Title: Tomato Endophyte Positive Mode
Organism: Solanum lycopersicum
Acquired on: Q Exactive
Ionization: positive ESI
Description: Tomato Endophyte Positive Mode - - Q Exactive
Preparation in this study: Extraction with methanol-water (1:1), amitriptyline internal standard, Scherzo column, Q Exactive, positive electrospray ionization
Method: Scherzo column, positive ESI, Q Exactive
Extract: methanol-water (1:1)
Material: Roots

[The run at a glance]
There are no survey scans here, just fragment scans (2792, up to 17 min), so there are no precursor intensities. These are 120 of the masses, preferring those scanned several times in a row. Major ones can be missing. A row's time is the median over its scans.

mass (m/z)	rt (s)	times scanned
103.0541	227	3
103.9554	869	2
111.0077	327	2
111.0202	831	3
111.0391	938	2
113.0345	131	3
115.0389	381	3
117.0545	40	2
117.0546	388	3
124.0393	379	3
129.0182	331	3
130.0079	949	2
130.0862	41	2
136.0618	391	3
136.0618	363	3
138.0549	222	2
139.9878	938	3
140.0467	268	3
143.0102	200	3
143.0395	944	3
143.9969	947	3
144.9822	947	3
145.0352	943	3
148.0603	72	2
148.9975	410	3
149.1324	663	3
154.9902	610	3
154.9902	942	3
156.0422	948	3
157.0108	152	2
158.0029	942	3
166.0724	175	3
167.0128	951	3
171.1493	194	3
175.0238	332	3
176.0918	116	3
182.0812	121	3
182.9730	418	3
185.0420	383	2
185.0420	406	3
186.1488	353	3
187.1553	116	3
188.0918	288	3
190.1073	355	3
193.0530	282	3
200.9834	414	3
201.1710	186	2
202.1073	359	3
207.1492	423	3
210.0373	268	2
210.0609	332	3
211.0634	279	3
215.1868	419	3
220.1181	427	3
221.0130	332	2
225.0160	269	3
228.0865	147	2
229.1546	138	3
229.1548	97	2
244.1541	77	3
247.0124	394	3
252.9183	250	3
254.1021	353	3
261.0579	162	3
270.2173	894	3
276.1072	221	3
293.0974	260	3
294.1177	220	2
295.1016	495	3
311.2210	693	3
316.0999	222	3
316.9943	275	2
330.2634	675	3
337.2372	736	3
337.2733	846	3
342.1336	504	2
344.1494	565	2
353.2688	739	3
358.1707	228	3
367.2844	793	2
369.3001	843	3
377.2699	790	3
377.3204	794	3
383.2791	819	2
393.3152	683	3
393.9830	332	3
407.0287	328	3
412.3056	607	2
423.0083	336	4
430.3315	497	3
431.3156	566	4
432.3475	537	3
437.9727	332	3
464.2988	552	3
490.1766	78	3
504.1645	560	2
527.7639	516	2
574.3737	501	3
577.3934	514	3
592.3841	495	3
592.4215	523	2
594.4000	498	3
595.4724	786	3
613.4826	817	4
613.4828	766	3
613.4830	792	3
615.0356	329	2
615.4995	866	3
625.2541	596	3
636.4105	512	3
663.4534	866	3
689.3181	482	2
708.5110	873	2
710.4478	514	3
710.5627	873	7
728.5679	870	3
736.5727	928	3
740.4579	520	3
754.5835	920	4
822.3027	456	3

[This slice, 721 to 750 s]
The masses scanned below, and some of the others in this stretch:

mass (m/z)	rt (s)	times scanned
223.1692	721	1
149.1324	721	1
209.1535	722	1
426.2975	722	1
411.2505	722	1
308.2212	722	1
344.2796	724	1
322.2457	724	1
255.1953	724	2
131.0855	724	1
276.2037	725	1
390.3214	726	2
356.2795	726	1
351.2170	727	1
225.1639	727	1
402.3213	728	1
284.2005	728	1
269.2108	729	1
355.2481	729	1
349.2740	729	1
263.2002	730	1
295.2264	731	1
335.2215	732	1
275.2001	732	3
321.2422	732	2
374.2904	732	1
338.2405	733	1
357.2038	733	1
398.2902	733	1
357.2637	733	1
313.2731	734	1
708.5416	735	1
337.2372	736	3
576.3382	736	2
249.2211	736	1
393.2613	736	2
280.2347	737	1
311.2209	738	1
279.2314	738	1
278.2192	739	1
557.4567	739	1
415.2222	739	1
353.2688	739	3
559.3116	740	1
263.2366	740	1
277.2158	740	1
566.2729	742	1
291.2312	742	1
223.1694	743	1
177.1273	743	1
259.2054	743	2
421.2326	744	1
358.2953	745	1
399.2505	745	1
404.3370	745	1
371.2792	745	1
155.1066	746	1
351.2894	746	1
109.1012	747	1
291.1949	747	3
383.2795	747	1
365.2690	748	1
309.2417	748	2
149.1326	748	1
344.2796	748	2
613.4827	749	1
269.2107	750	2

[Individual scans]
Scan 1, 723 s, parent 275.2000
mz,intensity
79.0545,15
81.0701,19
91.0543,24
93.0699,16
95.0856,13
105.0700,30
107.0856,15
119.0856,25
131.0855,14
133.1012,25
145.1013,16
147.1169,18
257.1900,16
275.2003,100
Composition C18H27O2+; not identified further. Class: Fatty Acyls.

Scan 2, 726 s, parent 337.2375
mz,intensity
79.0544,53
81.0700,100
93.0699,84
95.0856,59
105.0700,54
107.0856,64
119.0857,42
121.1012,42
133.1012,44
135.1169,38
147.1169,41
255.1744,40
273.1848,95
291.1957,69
Composition C20H33O4+; not identified further.

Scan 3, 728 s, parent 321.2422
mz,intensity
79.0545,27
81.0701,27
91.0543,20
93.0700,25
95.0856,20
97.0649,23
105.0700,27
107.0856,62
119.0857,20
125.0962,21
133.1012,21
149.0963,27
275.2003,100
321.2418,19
Fragments: 275.2003 C18H27O2+, 149.0963 C10H13O+, 107.0856 C8H11+, 105.0700 C8H9+, 81.0701 C6H9+, 79.0545 C6H7+. Composition C20H33O3+; not identified further.

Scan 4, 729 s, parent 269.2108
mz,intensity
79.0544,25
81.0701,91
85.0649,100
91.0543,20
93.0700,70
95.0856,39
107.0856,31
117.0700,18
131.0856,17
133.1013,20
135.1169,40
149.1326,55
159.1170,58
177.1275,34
Best ion formula, uncertain: C16H29O3+.

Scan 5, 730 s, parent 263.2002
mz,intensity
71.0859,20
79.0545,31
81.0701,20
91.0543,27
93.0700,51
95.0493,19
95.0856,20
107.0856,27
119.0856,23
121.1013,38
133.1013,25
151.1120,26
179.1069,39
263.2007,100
Composition C17H27O2+; not identified further.

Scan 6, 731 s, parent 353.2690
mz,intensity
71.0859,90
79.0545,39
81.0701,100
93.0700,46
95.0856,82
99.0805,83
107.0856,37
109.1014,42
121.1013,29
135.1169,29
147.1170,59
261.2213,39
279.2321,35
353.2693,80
Fragment formulas: 81.0701 C6H9+, 71.0859 C5H11+. Composition C21H37O4+; not identified further.

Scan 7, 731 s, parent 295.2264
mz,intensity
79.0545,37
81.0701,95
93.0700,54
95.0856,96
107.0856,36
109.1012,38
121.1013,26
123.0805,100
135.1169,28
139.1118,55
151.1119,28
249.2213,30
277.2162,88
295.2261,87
Assigned ions: 277.2162 C18H29O2+, 139.1118 C9H15O+, 123.0805 C8H11O+, 95.0856 C7H11+, 93.0700 C7H9+, 81.0701 C6H9+. Composition C18H31O3+; not identified further.

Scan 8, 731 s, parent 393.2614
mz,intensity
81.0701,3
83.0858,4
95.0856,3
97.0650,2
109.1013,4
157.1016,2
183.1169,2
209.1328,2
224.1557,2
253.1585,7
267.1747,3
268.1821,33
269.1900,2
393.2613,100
Best ion formula, uncertain: C21H38NaO5+. Another ion of the same compound would help confirm this.

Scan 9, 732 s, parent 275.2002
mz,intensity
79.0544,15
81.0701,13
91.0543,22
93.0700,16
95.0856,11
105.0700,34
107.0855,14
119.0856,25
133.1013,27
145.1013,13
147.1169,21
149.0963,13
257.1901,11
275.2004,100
Composition C18H27O2+; not identified further.

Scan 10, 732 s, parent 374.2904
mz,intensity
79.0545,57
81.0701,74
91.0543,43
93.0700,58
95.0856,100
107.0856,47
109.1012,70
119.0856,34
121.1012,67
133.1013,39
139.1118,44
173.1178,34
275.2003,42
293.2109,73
Best ion formula, uncertain: C20H40NO5+. Another ion of the same compound would help confirm this.

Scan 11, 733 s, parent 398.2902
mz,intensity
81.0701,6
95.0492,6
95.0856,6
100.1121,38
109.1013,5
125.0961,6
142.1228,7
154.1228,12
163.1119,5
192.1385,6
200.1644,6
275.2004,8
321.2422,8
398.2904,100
Tentative formulas, best first: C22H40NO5+ 0.86. If C22H40NO5+: assigned ions: 321.2422 C20H33O3+, 154.1228 C9H16NO+.

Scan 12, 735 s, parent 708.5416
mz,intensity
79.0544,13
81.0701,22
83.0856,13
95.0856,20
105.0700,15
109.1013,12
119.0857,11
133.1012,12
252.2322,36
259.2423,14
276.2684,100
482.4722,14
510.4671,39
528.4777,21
Precursor loses C6H12O6 to 528.4777. A weak lead: HexCer 35:4;O2, C41H73NO8, [M+H]+.

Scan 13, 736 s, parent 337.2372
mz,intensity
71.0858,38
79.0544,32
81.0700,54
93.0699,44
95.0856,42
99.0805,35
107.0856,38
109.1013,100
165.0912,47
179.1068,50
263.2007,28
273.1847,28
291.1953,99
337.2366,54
Precursor loses C2H6O to 291.1953. A weak lead: FA 18:4;O2 ethyl ester, C20H32O4, [M+H]+.

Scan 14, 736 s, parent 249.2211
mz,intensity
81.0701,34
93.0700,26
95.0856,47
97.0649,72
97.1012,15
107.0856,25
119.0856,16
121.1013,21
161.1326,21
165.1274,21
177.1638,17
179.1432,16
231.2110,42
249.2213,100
Composition C17H29O+; not identified further.

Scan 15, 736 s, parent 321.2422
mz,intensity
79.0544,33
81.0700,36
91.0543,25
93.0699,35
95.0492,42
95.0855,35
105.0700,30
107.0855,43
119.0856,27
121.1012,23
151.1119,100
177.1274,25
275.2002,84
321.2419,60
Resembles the [M+H-H2O]+ spectrum of FA 18:3;O2 (m/z 293.2111); the precursor differs by +C2H4. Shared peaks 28, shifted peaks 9. Ion formula C20H33O3+. Likely change: C2H4 more (chain two carbons longer, or two methyls). Treat the relationship as a lead only.

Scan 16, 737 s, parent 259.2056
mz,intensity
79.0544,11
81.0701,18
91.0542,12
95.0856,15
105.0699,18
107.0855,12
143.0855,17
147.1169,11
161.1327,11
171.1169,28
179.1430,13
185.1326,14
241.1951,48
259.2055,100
Composition C18H27O+; not identified further. Class: Fatty Acyls.

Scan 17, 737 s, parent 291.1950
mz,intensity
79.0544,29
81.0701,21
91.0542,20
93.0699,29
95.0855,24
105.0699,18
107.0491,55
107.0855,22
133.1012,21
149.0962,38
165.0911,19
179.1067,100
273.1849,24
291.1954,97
Composition C18H27O3+; not identified further.

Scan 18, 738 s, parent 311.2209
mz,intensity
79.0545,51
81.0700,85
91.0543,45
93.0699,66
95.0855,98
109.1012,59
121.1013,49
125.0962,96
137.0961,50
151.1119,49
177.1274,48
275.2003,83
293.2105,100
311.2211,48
Composition C18H31O4+; not identified further.

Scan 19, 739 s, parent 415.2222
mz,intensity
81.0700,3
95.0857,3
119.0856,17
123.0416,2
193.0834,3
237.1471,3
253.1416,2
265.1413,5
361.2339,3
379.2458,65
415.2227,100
Precursor loses HCl to 379.2458. Best ion formula, uncertain: C20H37ClNaO5+. Another ion of the same compound would help confirm this.

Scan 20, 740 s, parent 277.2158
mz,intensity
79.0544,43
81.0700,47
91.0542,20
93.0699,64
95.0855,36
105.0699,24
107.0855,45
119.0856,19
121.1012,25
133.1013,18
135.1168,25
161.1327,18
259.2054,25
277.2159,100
Fragments: 107.0855 C8H11+, 93.0699 C7H9+, 81.0700 C6H9+. Composition C18H29O2+; not identified further.

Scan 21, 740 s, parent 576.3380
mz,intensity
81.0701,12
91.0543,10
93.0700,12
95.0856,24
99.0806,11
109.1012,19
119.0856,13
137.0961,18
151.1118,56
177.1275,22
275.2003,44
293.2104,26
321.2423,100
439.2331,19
Best ion formula, uncertain: C28H50NO11+. Another ion of the same compound would help confirm this.

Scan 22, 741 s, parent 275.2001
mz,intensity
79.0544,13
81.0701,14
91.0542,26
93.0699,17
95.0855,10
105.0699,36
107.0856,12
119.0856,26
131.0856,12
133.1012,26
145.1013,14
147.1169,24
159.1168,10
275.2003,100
Composition C18H27O2+; not identified further. Class: Fatty Acyls.

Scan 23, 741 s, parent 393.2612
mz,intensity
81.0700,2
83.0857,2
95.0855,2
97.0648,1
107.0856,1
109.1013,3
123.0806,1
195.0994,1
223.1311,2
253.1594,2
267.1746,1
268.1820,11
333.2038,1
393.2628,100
Composition C21H38NaO5+; not identified further. Another ion of the same compound would help confirm this.

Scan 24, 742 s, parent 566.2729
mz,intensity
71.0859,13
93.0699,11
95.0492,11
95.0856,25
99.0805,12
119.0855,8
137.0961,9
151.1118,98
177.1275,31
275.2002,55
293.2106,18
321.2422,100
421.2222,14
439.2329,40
By mass alone: 151.1118 C10H15O+, 99.0805 C6H11O+, 95.0856 C7H11+, 93.0699 C7H9+, 71.0859 C5H11+. Tentative formulas, best first: C25H45NO11P+ 0.43; C32H40NO8+ 0.11.

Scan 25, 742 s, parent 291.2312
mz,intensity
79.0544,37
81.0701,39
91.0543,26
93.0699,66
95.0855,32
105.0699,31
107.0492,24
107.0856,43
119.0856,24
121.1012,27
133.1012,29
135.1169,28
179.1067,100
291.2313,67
Composition C19H31O2+; not identified further.

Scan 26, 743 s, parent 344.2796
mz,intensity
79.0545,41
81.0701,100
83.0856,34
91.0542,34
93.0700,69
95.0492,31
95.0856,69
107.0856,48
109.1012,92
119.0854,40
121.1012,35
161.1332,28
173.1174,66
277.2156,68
Likely formula C19H34O4 ([M+NH4]+, ion C19H38NO4+). Class: Fatty Acyls.

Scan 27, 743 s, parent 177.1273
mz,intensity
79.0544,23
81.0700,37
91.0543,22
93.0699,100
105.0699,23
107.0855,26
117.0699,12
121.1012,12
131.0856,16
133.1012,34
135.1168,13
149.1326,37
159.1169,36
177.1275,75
Composition C12H17O+; not identified further.

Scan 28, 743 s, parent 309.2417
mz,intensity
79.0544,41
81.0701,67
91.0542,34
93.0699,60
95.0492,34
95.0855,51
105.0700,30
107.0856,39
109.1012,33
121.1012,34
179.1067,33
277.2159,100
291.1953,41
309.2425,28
Fragment formulas: 277.2159 C18H29O2+, 95.0855 C7H11+, 93.0699 C7H9+, 81.0701 C6H9+. Level 3: related to FA 18:3;O, with +CH2 (+14.0157 Da). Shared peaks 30, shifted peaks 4. So [M+H]+ of C19H32O3. The scaffold is a hypothesis.

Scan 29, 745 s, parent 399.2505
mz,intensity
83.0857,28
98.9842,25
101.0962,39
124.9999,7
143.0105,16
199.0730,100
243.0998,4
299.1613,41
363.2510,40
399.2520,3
Likely Tri(butoxyethyl)phosphate, CCCCOCCOP(=O)(OCCOCCCC)OCCOCCCC (C18H39O7P, [M+H]+). Class: Organic phosphoric acids and derivatives.
Structure candidates for C18H39O7P [M+H]+, most likely first: Tri(butoxyethyl)phosphate, CCCCOCCOP(=O)(OCCOCCCC)OCCOCCCC: 0.88; other: 0.12

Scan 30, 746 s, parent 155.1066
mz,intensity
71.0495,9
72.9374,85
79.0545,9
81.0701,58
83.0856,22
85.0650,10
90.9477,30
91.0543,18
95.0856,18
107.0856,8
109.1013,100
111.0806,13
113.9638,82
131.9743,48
Precursor loses CH2O2 to 109.1013, C2H4O2 to 95.0856. Likely formula C9H14O2 ([M+H]+, ion C9H15O2+). Some main peaks are unassigned, so the spectrum may be mixed.

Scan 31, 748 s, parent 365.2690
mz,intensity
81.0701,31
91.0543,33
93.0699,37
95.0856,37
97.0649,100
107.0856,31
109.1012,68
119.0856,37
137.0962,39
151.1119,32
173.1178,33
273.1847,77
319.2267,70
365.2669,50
Precursor loses C2H6O to 319.2267. Peaks explained: 319.2267 C20H31O3+, 109.1012 C8H13+, 97.0649 C6H9O+. A weak lead: FA 20:4;O2 ethyl ester, C22H36O4, [M+H]+.

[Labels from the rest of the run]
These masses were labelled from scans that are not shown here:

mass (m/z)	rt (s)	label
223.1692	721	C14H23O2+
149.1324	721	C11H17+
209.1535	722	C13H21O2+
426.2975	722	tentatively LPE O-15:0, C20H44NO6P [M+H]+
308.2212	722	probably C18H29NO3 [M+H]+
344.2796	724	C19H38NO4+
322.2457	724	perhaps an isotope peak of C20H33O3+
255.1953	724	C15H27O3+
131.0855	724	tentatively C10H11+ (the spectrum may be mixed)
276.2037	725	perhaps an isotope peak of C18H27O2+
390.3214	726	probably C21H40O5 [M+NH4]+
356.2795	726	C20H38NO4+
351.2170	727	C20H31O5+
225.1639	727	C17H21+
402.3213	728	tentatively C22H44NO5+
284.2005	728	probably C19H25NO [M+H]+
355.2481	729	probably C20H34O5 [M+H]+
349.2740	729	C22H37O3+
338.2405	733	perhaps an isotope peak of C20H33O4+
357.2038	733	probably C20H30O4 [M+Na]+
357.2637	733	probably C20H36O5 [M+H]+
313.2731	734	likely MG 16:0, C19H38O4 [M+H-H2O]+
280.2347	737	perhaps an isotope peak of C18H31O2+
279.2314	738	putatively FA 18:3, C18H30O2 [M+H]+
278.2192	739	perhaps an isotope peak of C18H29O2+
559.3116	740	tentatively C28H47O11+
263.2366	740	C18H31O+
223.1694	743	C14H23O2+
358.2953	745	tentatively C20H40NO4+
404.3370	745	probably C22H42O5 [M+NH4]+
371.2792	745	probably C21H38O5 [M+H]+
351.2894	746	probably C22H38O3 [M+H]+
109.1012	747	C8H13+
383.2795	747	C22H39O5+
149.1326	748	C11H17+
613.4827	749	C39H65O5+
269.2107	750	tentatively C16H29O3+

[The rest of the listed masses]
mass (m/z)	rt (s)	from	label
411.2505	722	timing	probably [M+K]+ of the molecule that gives 390.3214 (C21H40O5)
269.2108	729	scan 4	tentatively C16H29O3+
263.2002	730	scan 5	C17H27O2+
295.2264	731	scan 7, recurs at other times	C18H31O3+ (perhaps background, or a peak's tail)
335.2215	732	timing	probably [M+H]+ of the molecule that gives 357.2038 (C20H30O4)
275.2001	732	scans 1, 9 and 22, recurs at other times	C18H27O2+ (perhaps background, or a peak's tail)
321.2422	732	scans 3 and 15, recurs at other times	C20H33O3+ (perhaps background, or a peak's tail)
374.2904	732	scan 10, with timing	probably [M+NH4]+ of the molecule that gives 357.2637 (C20H36O5)
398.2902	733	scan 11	unassigned
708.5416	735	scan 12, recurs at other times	tentatively HexCer 35:4;O2, C41H73NO8 [M+H]+ (perhaps background, or a peak's tail)
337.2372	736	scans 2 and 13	tentatively FA 18:4;O2 ethyl ester, C20H32O4 [M+H]+
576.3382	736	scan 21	tentatively C28H50NO11+
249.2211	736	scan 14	C17H29O+
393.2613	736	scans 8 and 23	tentatively C21H38NaO5+
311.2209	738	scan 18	C18H31O4+
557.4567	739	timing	probably [2M+H]+ of the molecule that gives 279.2314 (putatively FA 18:3)
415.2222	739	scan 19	tentatively C20H37ClNaO5+
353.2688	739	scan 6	C21H37O4+
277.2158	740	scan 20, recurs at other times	C18H29O2+ (perhaps background, or a peak's tail)
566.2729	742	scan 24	unassigned
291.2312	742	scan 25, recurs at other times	C19H31O2+ (perhaps background, or a peak's tail)
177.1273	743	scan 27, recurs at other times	C12H17O+ (perhaps background, or a peak's tail)
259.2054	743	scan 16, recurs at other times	C18H27O+ (perhaps background, or a peak's tail)
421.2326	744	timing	probably [M+Na]+ of the molecule that gives 399.2505 (likely Tri(butoxyethyl)phosphate), usually a lab contaminant
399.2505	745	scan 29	likely Tri(butoxyethyl)phosphate, C18H39O7P [M+H]+, usually a lab contaminant
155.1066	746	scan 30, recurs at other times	probably C9H14O2 [M+H]+ (the spectrum may be mixed) (perhaps background, or a peak's tail)
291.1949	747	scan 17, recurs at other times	C18H27O3+ (perhaps background, or a peak's tail)
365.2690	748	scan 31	tentatively FA 20:4;O2 ethyl ester, C22H36O4 [M+H]+
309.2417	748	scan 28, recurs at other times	probably C19H32O3 [M+H]+ (perhaps background, or a peak's tail)
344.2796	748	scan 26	probably C19H34O4 [M+NH4]+

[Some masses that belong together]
- At 726 s, 2 masses probably come from one molecule, C21H40O5: 390.3214 [M+NH4]+ and 411.2505 [M+K]+.
- At 733 s, 2 masses probably come from one molecule, C20H30O4: 357.2038 [M+Na]+ and 335.2215 [M+H]+.
- At 733 s, 2 masses probably come from one molecule, C20H36O5: 357.2637 [M+H]+ and 374.2904 [M+NH4]+.
- At 738 s, 2 masses probably come from one molecule, putatively FA 18:3 (C18H30O2): 279.2314 [M+H]+ and 557.4567 [2M+H]+.
- At 745 s, 2 masses probably come from one molecule, likely Tri(butoxyethyl)phosphate (C18H39O7P), usually a lab contaminant: 399.2505 [M+H]+ and 421.2326 [M+Na]+.